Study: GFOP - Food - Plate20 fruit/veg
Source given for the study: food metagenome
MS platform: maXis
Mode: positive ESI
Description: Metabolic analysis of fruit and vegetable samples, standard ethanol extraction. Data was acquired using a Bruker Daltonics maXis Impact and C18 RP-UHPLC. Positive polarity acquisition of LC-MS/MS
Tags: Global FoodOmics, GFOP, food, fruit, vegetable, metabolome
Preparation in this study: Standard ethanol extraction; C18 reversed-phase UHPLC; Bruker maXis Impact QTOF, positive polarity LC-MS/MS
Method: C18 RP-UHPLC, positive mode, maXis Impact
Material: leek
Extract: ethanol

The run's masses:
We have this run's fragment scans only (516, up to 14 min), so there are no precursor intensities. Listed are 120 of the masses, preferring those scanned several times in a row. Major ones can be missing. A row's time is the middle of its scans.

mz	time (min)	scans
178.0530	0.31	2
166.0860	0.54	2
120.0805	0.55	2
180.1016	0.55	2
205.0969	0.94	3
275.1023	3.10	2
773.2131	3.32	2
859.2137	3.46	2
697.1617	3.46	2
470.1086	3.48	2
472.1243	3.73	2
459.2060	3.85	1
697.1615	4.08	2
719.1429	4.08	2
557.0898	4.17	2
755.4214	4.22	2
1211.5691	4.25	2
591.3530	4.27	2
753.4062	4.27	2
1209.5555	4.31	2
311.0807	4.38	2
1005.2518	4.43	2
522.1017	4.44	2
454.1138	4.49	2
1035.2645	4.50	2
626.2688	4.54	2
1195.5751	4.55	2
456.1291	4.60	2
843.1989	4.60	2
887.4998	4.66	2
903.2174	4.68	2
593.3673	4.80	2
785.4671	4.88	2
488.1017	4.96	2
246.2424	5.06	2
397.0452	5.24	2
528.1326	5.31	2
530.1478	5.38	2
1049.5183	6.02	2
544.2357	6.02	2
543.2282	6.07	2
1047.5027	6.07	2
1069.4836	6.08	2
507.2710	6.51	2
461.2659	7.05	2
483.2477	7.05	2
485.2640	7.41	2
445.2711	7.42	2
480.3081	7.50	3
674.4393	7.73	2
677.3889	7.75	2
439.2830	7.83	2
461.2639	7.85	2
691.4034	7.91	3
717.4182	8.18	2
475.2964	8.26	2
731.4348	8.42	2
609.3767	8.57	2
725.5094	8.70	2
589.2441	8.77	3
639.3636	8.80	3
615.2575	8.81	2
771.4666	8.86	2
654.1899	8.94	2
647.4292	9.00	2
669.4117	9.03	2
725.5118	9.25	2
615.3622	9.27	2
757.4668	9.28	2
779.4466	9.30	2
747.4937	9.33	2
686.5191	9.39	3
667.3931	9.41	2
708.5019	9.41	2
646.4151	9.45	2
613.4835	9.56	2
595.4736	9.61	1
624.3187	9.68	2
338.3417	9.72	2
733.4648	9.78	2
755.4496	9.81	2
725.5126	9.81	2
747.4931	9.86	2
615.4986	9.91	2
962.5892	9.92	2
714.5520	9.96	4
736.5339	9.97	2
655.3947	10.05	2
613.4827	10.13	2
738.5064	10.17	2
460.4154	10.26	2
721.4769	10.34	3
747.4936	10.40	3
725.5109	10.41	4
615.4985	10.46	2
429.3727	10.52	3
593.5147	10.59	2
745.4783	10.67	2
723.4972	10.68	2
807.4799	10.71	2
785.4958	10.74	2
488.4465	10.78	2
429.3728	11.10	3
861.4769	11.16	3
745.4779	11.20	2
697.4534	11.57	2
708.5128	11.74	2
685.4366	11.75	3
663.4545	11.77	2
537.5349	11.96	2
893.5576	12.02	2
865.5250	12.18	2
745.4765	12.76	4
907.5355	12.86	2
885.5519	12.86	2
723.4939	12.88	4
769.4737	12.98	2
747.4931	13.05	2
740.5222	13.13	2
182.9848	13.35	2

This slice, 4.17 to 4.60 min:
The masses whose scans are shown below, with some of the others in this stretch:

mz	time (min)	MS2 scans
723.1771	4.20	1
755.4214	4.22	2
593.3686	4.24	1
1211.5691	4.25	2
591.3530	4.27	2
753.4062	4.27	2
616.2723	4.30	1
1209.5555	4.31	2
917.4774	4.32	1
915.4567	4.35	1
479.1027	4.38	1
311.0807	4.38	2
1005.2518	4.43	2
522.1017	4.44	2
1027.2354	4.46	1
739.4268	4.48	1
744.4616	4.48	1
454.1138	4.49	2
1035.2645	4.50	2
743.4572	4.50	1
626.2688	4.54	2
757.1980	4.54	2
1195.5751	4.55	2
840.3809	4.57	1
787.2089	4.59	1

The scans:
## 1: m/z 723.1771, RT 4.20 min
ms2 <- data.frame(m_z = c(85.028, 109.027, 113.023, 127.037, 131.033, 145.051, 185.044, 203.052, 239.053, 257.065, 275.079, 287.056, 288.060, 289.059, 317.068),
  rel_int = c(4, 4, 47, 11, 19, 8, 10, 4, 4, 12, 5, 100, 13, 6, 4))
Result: Fragment formulas: 257.065 C11H13O7+, 185.044 C8H9O5+, 131.033 C5H7O4+, 113.023 C5H5O3+. Tentative composition C32H35O19+.

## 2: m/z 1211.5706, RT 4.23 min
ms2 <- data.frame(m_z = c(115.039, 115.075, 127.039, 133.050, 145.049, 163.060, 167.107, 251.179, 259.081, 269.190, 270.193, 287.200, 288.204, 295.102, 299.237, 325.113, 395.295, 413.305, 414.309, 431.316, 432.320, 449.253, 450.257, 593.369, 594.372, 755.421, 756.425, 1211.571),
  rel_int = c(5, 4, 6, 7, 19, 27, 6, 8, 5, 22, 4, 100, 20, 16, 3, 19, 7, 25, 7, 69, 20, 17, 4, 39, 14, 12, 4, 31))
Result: Assigned ions: 431.316 C27H43O4+, 287.200 C19H27O2+. Tentatively CC1CCC2(OC1)OC1CC3C4CCC5CC(OC6OC(CO)C(OC7OC(CO)C(O)C(OC8OCC(O)C(OC9OC(CO)C(O)C(O)C9O)C8O)C7OC7OC(CO)C(O)C(O)C7O)C(O)C6O)CCC5(C)C4CC(=O)C3(C)C1C2C or a related isomer (C56H90O28, [M+H]+).

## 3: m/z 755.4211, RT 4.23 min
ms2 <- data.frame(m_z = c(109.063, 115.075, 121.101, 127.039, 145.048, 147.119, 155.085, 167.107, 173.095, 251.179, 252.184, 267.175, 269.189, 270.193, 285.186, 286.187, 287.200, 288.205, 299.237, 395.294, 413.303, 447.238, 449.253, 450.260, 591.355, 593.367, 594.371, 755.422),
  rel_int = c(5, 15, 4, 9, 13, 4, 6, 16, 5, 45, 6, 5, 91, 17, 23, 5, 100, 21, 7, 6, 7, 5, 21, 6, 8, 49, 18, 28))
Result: Fragment formulas: 287.200 C19H27O2+, 269.189 C19H25O+. Composition C39H63O14+; not identified further.

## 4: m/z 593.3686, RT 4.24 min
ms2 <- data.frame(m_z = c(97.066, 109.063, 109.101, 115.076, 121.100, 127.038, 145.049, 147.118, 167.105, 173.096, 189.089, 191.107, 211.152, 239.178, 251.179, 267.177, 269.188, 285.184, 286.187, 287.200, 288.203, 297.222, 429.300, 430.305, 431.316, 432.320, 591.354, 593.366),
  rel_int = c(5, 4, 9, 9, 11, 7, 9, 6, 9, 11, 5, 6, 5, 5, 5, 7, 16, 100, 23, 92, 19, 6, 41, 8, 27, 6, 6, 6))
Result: Assigned ions: 429.300 C27H41O4+, 287.200 C19H27O2+, 285.184 C19H25O2+. Tentative composition C33H53O9+.

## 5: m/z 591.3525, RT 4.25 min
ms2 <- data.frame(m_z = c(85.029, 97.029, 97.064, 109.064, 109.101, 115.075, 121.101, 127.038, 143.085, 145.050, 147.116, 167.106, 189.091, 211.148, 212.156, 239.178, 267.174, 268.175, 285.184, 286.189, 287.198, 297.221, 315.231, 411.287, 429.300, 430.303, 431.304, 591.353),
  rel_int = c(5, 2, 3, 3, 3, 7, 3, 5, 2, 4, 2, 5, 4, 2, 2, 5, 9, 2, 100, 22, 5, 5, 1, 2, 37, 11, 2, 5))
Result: Assigned product ions: 429.300 C27H41O4+, 285.184 C19H25O2+. C33H51O9+; most likely C33H50O9 as [M+H]+. No structure assigned. Likely class: Steroids and steroid derivatives.

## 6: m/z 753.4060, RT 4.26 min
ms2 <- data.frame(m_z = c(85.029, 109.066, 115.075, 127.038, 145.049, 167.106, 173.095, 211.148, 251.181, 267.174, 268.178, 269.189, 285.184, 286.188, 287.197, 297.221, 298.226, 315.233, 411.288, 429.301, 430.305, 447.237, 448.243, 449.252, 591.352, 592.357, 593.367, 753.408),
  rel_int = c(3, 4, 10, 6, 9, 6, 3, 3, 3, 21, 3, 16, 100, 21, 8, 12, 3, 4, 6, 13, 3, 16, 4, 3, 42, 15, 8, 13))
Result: Assigned ions: 591.352 C33H51O9+, 285.184 C19H25O2+. Composition C39H61O14+; not identified further. Likely class: Steroids and steroid derivatives.

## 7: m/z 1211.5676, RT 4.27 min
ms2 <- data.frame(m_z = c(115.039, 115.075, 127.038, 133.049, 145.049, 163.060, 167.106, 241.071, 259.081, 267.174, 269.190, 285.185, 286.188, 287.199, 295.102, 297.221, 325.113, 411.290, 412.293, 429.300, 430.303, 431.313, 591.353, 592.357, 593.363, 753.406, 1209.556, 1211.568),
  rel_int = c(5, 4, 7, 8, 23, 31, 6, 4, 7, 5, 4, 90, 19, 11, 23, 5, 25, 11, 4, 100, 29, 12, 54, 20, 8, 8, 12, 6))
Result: Assigned ions: 429.300 C27H41O4+, 285.185 C19H25O2+, 163.060 C6H11O5+. Composition C56H91O28+; not identified further. Likely class: Steroids and steroid derivatives.

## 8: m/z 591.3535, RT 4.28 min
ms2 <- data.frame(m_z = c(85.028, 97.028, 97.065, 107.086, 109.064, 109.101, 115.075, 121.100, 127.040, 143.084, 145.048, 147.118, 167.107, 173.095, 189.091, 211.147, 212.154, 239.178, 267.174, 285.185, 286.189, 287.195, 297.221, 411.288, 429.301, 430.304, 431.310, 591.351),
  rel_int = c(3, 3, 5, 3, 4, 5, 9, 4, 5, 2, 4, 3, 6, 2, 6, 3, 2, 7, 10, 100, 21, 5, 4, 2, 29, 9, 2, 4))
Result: Assigned ions: 429.301 C27H41O4+, 285.185 C19H25O2+, 267.174 C19H23O+, 115.075 C6H11O2+. C33H51O9+; most likely C33H50O9 as [M+H]+. No structure assigned. Likely class: Steroids and steroid derivatives.

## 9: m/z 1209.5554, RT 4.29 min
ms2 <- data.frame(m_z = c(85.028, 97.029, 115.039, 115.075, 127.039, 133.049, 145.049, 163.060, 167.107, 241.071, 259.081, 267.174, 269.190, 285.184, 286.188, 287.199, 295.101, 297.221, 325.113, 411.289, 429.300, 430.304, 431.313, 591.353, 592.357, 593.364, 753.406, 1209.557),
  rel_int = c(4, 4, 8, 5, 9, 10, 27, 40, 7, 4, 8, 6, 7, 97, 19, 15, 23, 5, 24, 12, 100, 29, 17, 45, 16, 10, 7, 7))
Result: Assigned product ions: 429.300 C27H41O4+, 285.184 C19H25O2+, 163.060 C6H11O5+, 145.049 C6H9O4+. Tentatively CC1CCC2(OC1)OC1CC3C4CC=C5CC(OC6OC(CO)C(OC7OC(CO)C(O)C(OC8OC(CO)C(O)C(O)C8O)C7OC7OC(CO)C(O)C(OC8OCC(O)C(O)C8O)C7O)C(O)C6O)CCC5(C)C4CC(=O)C3(C)C1C2C or a related isomer (C56H88O28, [M+H]+). Likely class: Steroids and steroid derivatives.
Possible structures (probability):
- CC1CCC2(OC1)OC1CC3C4CC=C5CC(OC6OC(CO)C(OC7OC(CO)C(O)C(OC8OC(CO)C(O)C(O)C8O)C7OC7OC(CO)C(O)C(OC8OCC(O)C(O)C8O)C7O)C(O)C6O)CCC5(C)C4CC(=O)C3(C)C1C2C as [M+H]+, p=0.08
- CC(CCC1(O)OC2CC3C4CC=C5CC(OC6OC(CO)C(OC7OC(CO)C(O)C(OC8OCC(O)C(O)C8O)C7OC7OC(CO)C(O)C(O)C7O)C(O)C6O)CCC5(C)C4CC(=O)C3(C)C2C1C)COC1OC(CO)C(O)C(O)C1O as [M+H-H2O]+, p=0.03
- something else, p=0.89

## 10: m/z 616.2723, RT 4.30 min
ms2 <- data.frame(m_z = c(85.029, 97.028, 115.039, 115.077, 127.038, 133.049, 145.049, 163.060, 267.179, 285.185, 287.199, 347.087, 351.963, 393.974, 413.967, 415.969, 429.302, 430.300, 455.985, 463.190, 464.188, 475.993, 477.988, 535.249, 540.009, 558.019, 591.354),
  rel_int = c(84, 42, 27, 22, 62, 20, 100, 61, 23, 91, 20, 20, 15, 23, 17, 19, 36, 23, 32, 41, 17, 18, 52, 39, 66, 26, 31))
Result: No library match. No formula scored well. By mass alone: 163.060 C6H11O5+, 115.039 C5H7O3+, 97.028 C5H5O2+.

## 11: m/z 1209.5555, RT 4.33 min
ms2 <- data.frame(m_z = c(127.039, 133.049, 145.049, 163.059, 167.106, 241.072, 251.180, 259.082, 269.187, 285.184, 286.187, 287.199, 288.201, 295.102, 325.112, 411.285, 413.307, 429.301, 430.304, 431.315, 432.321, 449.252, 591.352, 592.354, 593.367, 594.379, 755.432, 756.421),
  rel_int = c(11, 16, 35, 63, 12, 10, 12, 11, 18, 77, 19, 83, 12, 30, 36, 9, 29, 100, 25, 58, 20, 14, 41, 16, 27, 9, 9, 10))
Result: Tentatively CC1CCC2(OC1)OC1CC3C4CC=C5CC(OC6OC(CO)C(OC7OC(CO)C(O)C(OC8OC(CO)C(O)C(O)C8O)C7OC7OC(CO)C(O)C(OC8OCC(O)C(O)C8O)C7O)C(O)C6O)CCC5(C)C4CC(=O)C3(C)C1C2C or a related isomer (C56H88O28, [M+H]+).
Possible structures (probability):
- CC1CCC2(OC1)OC1CC3C4CC=C5CC(OC6OC(CO)C(OC7OC(CO)C(O)C(OC8OC(CO)C(O)C(O)C8O)C7OC7OC(CO)C(O)C(OC8OCC(O)C(O)C8O)C7O)C(O)C6O)CCC5(C)C4CC(=O)C3(C)C1C2C as [M+H]+, p=0.08
- CC(CCC1(O)OC2CC3C4CC=C5CC(OC6OC(CO)C(OC7OC(CO)C(O)C(OC8OCC(O)C(O)C8O)C7OC7OC(CO)C(O)C(O)C7O)C(O)C6O)CCC5(C)C4CC(=O)C3(C)C2C1C)COC1OC(CO)C(O)C(O)C1O as [M+H-H2O]+, p=0.03
- something else, p=0.89

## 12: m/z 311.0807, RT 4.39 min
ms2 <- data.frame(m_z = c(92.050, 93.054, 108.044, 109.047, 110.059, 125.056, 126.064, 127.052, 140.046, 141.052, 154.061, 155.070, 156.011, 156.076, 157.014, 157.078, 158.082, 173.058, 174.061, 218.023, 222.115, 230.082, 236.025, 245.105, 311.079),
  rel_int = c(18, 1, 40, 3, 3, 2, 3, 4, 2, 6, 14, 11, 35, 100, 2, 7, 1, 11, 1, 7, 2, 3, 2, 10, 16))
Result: Assigned product ions: 156.076 C6H10N3O2+, 156.011 C6H6NO2S+, 108.044 C6H6NO+, 92.050 C6H6N+. [M+H]+ of C12H14N4O4S, probably Sulfadimethoxine, COc1cc(NS(=O)(=O)c2ccc(N)cc2)nc(OC)n1. Likely class: Benzene and substituted derivatives.
Possible structures for C12H14N4O4S [M+H]+ (probability):
- Sulfadimethoxine, COc1cc(NS(=O)(=O)c2ccc(N)cc2)nc(OC)n1, p=0.78
- sulphamoprine, COc1cc(OC)nc(NS(=O)(=O)c2ccc(N)cc2)n1, p=0.09
- Sulfadoxine, COc1ncnc(NS(=O)(=O)c2ccc(N)cc2)c1OC, p=0.05
- something else, p=0.08

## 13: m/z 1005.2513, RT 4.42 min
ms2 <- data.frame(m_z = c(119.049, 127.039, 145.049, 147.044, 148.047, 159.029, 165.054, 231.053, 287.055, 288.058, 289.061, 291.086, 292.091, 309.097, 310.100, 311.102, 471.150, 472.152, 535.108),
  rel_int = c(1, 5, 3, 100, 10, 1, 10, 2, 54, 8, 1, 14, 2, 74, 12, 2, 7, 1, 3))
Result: Fragment formulas: 309.097 C15H17O7+, 147.044 C9H7O2+. C45H49O26+; most likely C45H48O26 as [M+H]+. No structure assigned. Likely class: Flavonoids.

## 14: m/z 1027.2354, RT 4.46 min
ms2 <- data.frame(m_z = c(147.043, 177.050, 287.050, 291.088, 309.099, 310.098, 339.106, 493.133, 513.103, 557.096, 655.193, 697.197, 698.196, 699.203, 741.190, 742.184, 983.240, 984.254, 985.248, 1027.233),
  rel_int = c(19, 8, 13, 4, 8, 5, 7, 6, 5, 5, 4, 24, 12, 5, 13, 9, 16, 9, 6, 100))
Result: Appears at about the same time as scan 13, and together they fit one molecule, C45H48O26, as [M+H]+ there and [M+Na]+ here. That would make the ion C45H48NaO26+.

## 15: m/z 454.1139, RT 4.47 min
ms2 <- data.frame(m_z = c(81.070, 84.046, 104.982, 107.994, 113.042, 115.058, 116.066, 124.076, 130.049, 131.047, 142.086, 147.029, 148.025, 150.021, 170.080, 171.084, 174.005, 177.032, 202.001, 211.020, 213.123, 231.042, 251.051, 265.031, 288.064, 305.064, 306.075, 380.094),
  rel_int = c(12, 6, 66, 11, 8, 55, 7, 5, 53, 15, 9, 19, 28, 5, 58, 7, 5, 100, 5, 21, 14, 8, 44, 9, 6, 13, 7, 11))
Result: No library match. No formula scored well. By mass alone: 147.029 C5H7O5+, 142.086 C7H12NO2+, 130.049 C5H8NO3+, 124.076 C7H10NO+, 81.070 C6H9+.

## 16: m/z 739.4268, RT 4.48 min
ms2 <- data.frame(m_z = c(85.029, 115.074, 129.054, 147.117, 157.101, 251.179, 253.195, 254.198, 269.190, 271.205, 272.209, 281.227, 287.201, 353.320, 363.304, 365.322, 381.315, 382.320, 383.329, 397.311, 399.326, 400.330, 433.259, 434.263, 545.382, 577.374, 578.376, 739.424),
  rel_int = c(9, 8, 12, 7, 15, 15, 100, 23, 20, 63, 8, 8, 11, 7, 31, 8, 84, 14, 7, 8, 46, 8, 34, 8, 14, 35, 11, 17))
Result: Peaks explained: 381.315 C27H41O+, 271.205 C19H27O+, 253.195 C19H25+. Tentative composition C39H63O13+.
Possible structures (probability):
- CC(CCC1(O)OC2CC3C4CC=C5CC(OC6OC(CO)C(O)C(O)C6O)CCC5(C)C4CCC3(C)C2C1C)COC1OC(CO)C(O)C(O)C1O as [M+H-H2O]+, p=0.06
- CC1=C(CCC(C)COC2OC(CO)C(O)C(O)C2O)OC2CC3C4CC=C5CC(OC6OC(CO)C(O)C(O)C6O)CCC5(C)C4CCC3(C)C12 as [M+H]+, p=0.04
- something else, p=0.90

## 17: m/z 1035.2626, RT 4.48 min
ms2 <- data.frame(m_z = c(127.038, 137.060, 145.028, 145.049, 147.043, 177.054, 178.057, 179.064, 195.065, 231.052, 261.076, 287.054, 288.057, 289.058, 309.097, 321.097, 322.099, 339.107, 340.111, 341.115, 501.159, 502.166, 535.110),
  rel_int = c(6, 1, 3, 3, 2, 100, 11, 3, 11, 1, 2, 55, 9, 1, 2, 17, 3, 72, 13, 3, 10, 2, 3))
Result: Fragment formulas: 339.107 C16H19O8+, 321.097 C16H17O7+, 287.054 C15H11O6+, 177.054 C10H9O3+. Composition C46H51O27+; not identified further.

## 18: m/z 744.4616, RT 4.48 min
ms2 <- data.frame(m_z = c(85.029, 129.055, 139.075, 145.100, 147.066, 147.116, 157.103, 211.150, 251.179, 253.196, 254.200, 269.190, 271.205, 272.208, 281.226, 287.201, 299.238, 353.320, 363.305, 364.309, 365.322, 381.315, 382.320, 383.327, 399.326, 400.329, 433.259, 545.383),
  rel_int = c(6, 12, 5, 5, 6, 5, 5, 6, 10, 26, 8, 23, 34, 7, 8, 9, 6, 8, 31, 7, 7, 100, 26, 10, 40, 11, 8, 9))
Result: C39H67O13+; most likely C39H66O13 as [M+H]+. No structure assigned. The selected precursor is its M+1 isotope peak.

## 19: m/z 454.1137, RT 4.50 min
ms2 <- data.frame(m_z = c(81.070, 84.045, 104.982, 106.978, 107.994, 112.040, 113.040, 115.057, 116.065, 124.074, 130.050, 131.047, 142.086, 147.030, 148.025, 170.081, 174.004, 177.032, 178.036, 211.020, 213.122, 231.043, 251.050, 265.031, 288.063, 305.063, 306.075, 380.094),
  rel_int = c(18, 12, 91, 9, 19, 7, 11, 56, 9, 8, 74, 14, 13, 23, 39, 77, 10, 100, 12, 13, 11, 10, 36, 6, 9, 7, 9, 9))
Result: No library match. No formula scored well. By mass alone: 142.086 C7H12NO2+, 130.050 C5H8NO3+, 112.040 C5H6NO2+, 84.045 C4H6NO+, 81.070 C6H9+.

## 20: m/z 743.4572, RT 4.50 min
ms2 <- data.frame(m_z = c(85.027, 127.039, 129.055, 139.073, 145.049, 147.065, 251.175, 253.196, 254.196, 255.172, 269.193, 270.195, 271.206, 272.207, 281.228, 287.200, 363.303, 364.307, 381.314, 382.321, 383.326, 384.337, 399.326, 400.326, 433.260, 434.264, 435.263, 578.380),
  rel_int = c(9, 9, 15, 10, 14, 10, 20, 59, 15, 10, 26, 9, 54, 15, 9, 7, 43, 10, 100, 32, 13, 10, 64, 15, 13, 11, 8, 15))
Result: Peaks explained: 399.326 C27H43O2+, 381.314 C27H41O+. C39H67O13+; most likely C39H66O13 as [M+H]+. No structure assigned.

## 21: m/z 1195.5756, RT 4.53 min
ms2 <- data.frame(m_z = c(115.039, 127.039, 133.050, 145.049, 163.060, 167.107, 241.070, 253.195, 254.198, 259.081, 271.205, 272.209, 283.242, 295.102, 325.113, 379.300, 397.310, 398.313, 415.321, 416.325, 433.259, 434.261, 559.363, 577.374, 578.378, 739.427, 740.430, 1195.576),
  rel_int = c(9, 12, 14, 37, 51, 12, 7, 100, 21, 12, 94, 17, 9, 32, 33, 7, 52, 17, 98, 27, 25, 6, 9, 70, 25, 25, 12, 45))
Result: Peaks explained: 415.321 C27H43O3+, 271.205 C19H27O+, 253.195 C19H25+. Tentatively CC1=C(CCC(C)COC2OC(CO)C(O)C(O)C2O)OC2CC3C4CC=C5CC(OC6OC(CO)C(OC7OC(CO)C(O)C(OC8OCC(O)C(O)C8O)C7OC7OC(CO)C(O)C(O)C7O)C(O)C6O)CCC5(C)C4CCC3(C)C12 or a related isomer (C56H90O27, [M+H]+).
Possible structures (probability):
- CC1=C(CCC(C)COC2OC(CO)C(O)C(O)C2O)OC2CC3C4CC=C5CC(OC6OC(CO)C(OC7OC(CO)C(O)C(OC8OCC(O)C(O)C8O)C7OC7OC(CO)C(O)C(O)C7O)C(O)C6O)CCC5(C)C4CCC3(C)C12 as [M+H]+, p=0.40
- CC(CCC1(O)OC2CC3C4CC=C5CC(OC6OC(CO)C(OC7OC(COC8OCC(O)C(O)C8O)C(OC8OC(CO)C(O)C(O)C8O)C(O)C7O)C(O)C6O)CCC5(C)C4CCC3(C)C2C1C)COC1OC(CO)C(O)C(O)C1O as [M+H-H2O]+, p=0.10
- something else, p=0.50

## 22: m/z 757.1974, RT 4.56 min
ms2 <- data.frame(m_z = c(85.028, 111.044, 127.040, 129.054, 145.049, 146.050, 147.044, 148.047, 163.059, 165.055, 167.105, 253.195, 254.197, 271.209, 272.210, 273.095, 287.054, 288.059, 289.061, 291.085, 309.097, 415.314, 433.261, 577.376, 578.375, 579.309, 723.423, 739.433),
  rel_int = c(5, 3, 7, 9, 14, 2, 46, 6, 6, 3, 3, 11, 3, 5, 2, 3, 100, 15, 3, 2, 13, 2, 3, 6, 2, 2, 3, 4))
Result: Assigned ions: 287.054 C15H11O6+, 147.044 C9H7O2+. C36H37O18+; most likely C36H36O18 as [M+H]+. No structure assigned. Likely class: Flavonoids.

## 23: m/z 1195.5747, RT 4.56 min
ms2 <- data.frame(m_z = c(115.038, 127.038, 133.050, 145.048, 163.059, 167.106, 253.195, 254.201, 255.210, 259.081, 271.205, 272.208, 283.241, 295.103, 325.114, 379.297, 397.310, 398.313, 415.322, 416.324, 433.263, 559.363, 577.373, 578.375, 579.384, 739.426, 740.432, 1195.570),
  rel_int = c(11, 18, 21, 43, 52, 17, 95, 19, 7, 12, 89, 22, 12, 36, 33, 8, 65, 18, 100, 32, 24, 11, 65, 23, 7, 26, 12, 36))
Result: Fragments: 415.322 C27H43O3+, 397.310 C27H41O2+, 271.205 C19H27O+, 253.195 C19H25+, 163.059 C6H11O5+, 145.048 C6H9O4+. Tentatively CC1=C(CCC(C)COC2OC(CO)C(O)C(O)C2O)OC2CC3C4CC=C5CC(OC6OC(CO)C(OC7OC(CO)C(O)C(OC8OCC(O)C(O)C8O)C7OC7OC(CO)C(O)C(O)C7O)C(O)C6O)CCC5(C)C4CCC3(C)C12 or a related isomer (C56H90O27, [M+H]+).
Possible structures (probability):
- CC1=C(CCC(C)COC2OC(CO)C(O)C(O)C2O)OC2CC3C4CC=C5CC(OC6OC(CO)C(OC7OC(CO)C(O)C(OC8OCC(O)C(O)C8O)C7OC7OC(CO)C(O)C(O)C7O)C(O)C6O)CCC5(C)C4CCC3(C)C12 as [M+H]+, p=0.40
- CC(CCC1(O)OC2CC3C4CC=C5CC(OC6OC(CO)C(OC7OC(COC8OCC(O)C(O)C8O)C(OC8OC(CO)C(O)C(O)C8O)C(O)C7O)C(O)C6O)CCC5(C)C4CCC3(C)C2C1C)COC1OC(CO)C(O)C(O)C1O as [M+H-H2O]+, p=0.10
- something else, p=0.50

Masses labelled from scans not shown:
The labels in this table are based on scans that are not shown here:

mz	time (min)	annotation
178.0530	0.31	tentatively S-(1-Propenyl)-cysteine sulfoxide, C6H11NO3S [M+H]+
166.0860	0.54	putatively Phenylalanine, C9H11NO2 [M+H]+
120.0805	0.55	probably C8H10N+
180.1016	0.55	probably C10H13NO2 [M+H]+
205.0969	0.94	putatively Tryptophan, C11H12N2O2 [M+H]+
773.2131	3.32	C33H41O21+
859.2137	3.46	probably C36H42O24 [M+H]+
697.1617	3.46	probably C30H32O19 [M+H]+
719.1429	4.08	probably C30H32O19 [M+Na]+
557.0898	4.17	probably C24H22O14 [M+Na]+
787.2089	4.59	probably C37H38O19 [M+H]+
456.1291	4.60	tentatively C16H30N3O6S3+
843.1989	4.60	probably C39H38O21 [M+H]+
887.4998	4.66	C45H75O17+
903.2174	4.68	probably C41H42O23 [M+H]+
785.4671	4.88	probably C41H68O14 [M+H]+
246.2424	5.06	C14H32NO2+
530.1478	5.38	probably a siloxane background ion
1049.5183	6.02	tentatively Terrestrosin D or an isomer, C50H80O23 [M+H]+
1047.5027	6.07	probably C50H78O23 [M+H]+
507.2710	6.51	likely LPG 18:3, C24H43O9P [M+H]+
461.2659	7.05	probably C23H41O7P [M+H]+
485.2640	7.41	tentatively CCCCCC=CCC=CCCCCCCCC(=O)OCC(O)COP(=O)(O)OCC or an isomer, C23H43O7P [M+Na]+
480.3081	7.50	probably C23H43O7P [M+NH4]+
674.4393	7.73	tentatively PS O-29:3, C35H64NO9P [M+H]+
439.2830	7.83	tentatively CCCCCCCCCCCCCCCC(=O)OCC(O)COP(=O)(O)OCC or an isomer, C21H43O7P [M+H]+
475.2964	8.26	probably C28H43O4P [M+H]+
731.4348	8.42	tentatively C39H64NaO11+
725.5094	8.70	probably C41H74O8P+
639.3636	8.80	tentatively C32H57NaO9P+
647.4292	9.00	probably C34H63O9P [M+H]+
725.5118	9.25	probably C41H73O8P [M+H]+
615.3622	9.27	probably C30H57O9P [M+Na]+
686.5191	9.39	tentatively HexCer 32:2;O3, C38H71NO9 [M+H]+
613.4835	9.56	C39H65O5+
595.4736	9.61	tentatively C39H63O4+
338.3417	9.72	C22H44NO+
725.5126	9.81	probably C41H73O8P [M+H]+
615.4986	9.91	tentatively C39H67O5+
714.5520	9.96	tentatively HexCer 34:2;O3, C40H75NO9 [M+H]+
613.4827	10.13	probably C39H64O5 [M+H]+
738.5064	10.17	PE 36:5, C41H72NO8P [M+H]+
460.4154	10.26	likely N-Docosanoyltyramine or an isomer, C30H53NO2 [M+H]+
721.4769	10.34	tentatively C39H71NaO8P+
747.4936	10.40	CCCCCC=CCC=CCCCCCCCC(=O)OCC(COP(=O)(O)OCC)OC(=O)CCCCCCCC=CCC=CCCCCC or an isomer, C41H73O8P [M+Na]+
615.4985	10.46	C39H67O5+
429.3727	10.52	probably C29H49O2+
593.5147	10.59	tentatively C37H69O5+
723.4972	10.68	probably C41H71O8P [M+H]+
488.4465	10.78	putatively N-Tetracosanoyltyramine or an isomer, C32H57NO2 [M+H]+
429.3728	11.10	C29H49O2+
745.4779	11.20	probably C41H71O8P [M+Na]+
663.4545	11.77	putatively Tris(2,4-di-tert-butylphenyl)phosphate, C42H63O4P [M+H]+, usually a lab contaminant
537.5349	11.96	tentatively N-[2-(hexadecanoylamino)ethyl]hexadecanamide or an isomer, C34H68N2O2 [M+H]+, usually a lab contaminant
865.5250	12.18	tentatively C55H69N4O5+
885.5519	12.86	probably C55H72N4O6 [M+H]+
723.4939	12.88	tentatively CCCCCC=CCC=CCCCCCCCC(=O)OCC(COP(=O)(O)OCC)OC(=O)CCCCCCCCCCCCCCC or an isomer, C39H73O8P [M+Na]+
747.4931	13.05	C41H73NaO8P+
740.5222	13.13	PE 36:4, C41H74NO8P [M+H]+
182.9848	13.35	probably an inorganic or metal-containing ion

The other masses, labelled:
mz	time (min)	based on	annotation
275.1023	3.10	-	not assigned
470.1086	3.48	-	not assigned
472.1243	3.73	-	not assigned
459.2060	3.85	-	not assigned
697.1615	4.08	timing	probably [M+H]+ of the molecule that gives 719.1429 (C30H32O19)
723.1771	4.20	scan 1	tentatively C32H35O19+
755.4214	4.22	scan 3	C39H63O14+
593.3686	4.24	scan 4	tentatively C33H53O9+
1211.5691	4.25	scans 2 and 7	tentatively CC1CCC2(OC1)OC1CC3C4CCC5CC(OC6OC(CO)C(OC7OC(CO)C(O)C(OC8OCC(O)C(OC9OC(CO)C(O)C(O)C9O)C8O)C7OC7OC(CO)C(O)C(O)C7O)C(O)C6O)CCC5(C)C4CC(=O)C3(C)C1C2C or an isomer, C56H90O28 [M+H]+
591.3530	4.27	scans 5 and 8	probably C33H50O9 [M+H]+
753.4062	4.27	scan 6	C39H61O14+
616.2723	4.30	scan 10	not assigned
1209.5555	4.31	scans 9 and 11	tentatively CC1CCC2(OC1)OC1CC3C4CC=C5CC(OC6OC(CO)C(OC7OC(CO)C(O)C(OC8OC(CO)C(O)C(O)C8O)C7OC7OC(CO)C(O)C(OC8OCC(O)C(O)C8O)C7O)C(O)C6O)CCC5(C)C4CC(=O)C3(C)C1C2C or an isomer, C56H88O28 [M+H]+
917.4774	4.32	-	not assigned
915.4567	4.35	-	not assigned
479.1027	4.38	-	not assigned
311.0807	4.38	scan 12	likely Sulfadimethoxine, C12H14N4O4S [M+H]+, often an added standard
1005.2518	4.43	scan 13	probably C45H48O26 [M+H]+
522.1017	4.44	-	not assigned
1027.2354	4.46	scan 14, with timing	probably [M+Na]+ of the molecule that gives 1005.2518 (C45H48O26)
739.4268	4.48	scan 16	tentatively C39H63O13+
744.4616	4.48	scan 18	perhaps an isotope peak of C39H67O13+
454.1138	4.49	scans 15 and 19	not assigned
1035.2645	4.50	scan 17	C46H51O27+
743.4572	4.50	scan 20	probably C39H66O13 [M+H]+
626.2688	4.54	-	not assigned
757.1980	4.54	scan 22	probably C36H36O18 [M+H]+
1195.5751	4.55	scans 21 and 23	tentatively CC1=C(CCC(C)COC2OC(CO)C(O)C(O)C2O)OC2CC3C4CC=C5CC(OC6OC(CO)C(OC7OC(CO)C(O)C(OC8OCC(O)C(O)C8O)C7OC7OC(CO)C(O)C(O)C7O)C(O)C6O)CCC5(C)C4CCC3(C)C12 or an isomer, C56H90O27 [M+H]+
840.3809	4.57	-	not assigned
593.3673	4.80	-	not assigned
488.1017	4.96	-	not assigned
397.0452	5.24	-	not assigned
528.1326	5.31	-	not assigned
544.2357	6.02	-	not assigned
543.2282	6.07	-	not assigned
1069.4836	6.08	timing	probably [M+Na]+ of the molecule that gives 1047.5027 (C50H78O23)
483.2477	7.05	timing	probably [M+Na]+ of the molecule that gives 461.2659 (C23H41O7P)
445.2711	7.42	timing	probably [M+H-H2O]+ of the molecule that gives 480.3081 (C23H43O7P)
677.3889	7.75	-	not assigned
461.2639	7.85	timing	probably [M+Na]+ of the molecule that gives 439.2830 (tentatively CCCCCCCCCCCCCCCC(=O)OCC(O)COP(=O)(O)OCC or an isomer)
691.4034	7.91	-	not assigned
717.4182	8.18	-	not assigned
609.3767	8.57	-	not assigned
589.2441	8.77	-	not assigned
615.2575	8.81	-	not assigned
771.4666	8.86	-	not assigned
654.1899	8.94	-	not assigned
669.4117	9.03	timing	probably [M+Na]+ of the molecule that gives 647.4292 (C34H63O9P)
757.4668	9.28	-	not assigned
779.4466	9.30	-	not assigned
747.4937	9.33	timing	probably [M+Na]+ of the molecule that gives 725.5118 (C41H73O8P)
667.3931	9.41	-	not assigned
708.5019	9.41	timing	probably [M+Na]+ of the molecule that gives 686.5191 (tentatively HexCer 32:2;O3)
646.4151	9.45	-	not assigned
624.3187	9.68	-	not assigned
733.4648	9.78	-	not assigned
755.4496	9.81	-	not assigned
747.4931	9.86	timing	probably [M+Na]+ of the molecule that gives 725.5126 (C41H73O8P)
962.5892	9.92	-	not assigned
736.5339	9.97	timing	probably [M+Na]+ of the molecule that gives 714.5520 (tentatively HexCer 34:2;O3)
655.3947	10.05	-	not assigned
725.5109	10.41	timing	probably [M+H]+ of the molecule that gives 747.4936 (C41H73O8P)
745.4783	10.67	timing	probably [M+Na]+ of the molecule that gives 723.4972 (C41H71O8P)
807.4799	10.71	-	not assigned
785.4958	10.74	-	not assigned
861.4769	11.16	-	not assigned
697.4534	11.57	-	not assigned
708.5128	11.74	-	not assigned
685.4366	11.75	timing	probably [M+Na]+ of the molecule that gives 663.4545 (putatively Tris(2,4-di-tert-butylphenyl)phosphate), usually a lab contaminant
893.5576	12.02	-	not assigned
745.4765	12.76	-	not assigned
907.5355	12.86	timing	probably [M+Na]+ of the molecule that gives 885.5519 (C55H72N4O6)
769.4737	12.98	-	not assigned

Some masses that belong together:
- At 4.08 min, 2 masses probably come from one molecule, C30H32O19: 719.1429 [M+Na]+ and 697.1615 [M+H]+.
- At 4.43 min, 2 masses probably come from one molecule, C45H48O26: 1005.2518 [M+H]+ and 1027.2354 [M+Na]+.
- At 6.07 min, 2 masses probably come from one molecule, C50H78O23: 1047.5027 [M+H]+ and 1069.4836 [M+Na]+.
- At 7.05 min, 2 masses probably come from one molecule, C23H41O7P: 461.2659 [M+H]+ and 483.2477 [M+Na]+.
- At 7.50 min, 2 masses probably come from one molecule, C23H43O7P: 480.3081 [M+NH4]+ and 445.2711 [M+H-H2O]+.
- At 7.83 min, 2 masses probably come from one molecule, tentatively CCCCCCCCCCCCCCCC(=O)OCC(O)COP(=O)(O)OCC or an isomer (C21H43O7P): 439.2830 [M+H]+ and 461.2639 [M+Na]+.
- At 9.00 min, 2 masses probably come from one molecule, C34H63O9P: 647.4292 [M+H]+ and 669.4117 [M+Na]+.
- At 9.25 min, 2 masses probably come from one molecule, C41H73O8P: 725.5118 [M+H]+ and 747.4937 [M+Na]+.
- At 9.39 min, 2 masses probably come from one molecule, tentatively HexCer 32:2;O3 (C38H71NO9): 686.5191 [M+H]+ and 708.5019 [M+Na]+.
- At 9.81 min, 2 masses probably come from one molecule, C41H73O8P: 725.5126 [M+H]+ and 747.4931 [M+Na]+.
- At 9.96 min, 2 masses probably come from one molecule, tentatively HexCer 34:2;O3 (C40H75NO9): 714.5520 [M+H]+ and 736.5339 [M+Na]+.
- At 10.40 min, 2 masses probably come from one molecule, CCCCCC=CCC=CCCCCCCCC(=O)OCC(COP(=O)(O)OCC)OC(=O)CCCCCCCC=CCC=CCCCCC or an isomer (C41H73O8P): 747.4936 [M+Na]+ and 725.5109 [M+H]+.
- At 10.68 min, 2 masses probably come from one molecule, C41H71O8P: 723.4972 [M+H]+ and 745.4783 [M+Na]+.
- At 11.77 min, 2 masses probably come from one molecule, putatively Tris(2,4-di-tert-butylphenyl)phosphate (C42H63O4P), usually a lab contaminant: 663.4545 [M+H]+ and 685.4366 [M+Na]+.
- At 12.86 min, 2 masses probably come from one molecule, C55H72N4O6: 885.5519 [M+H]+ and 907.5355 [M+Na]+.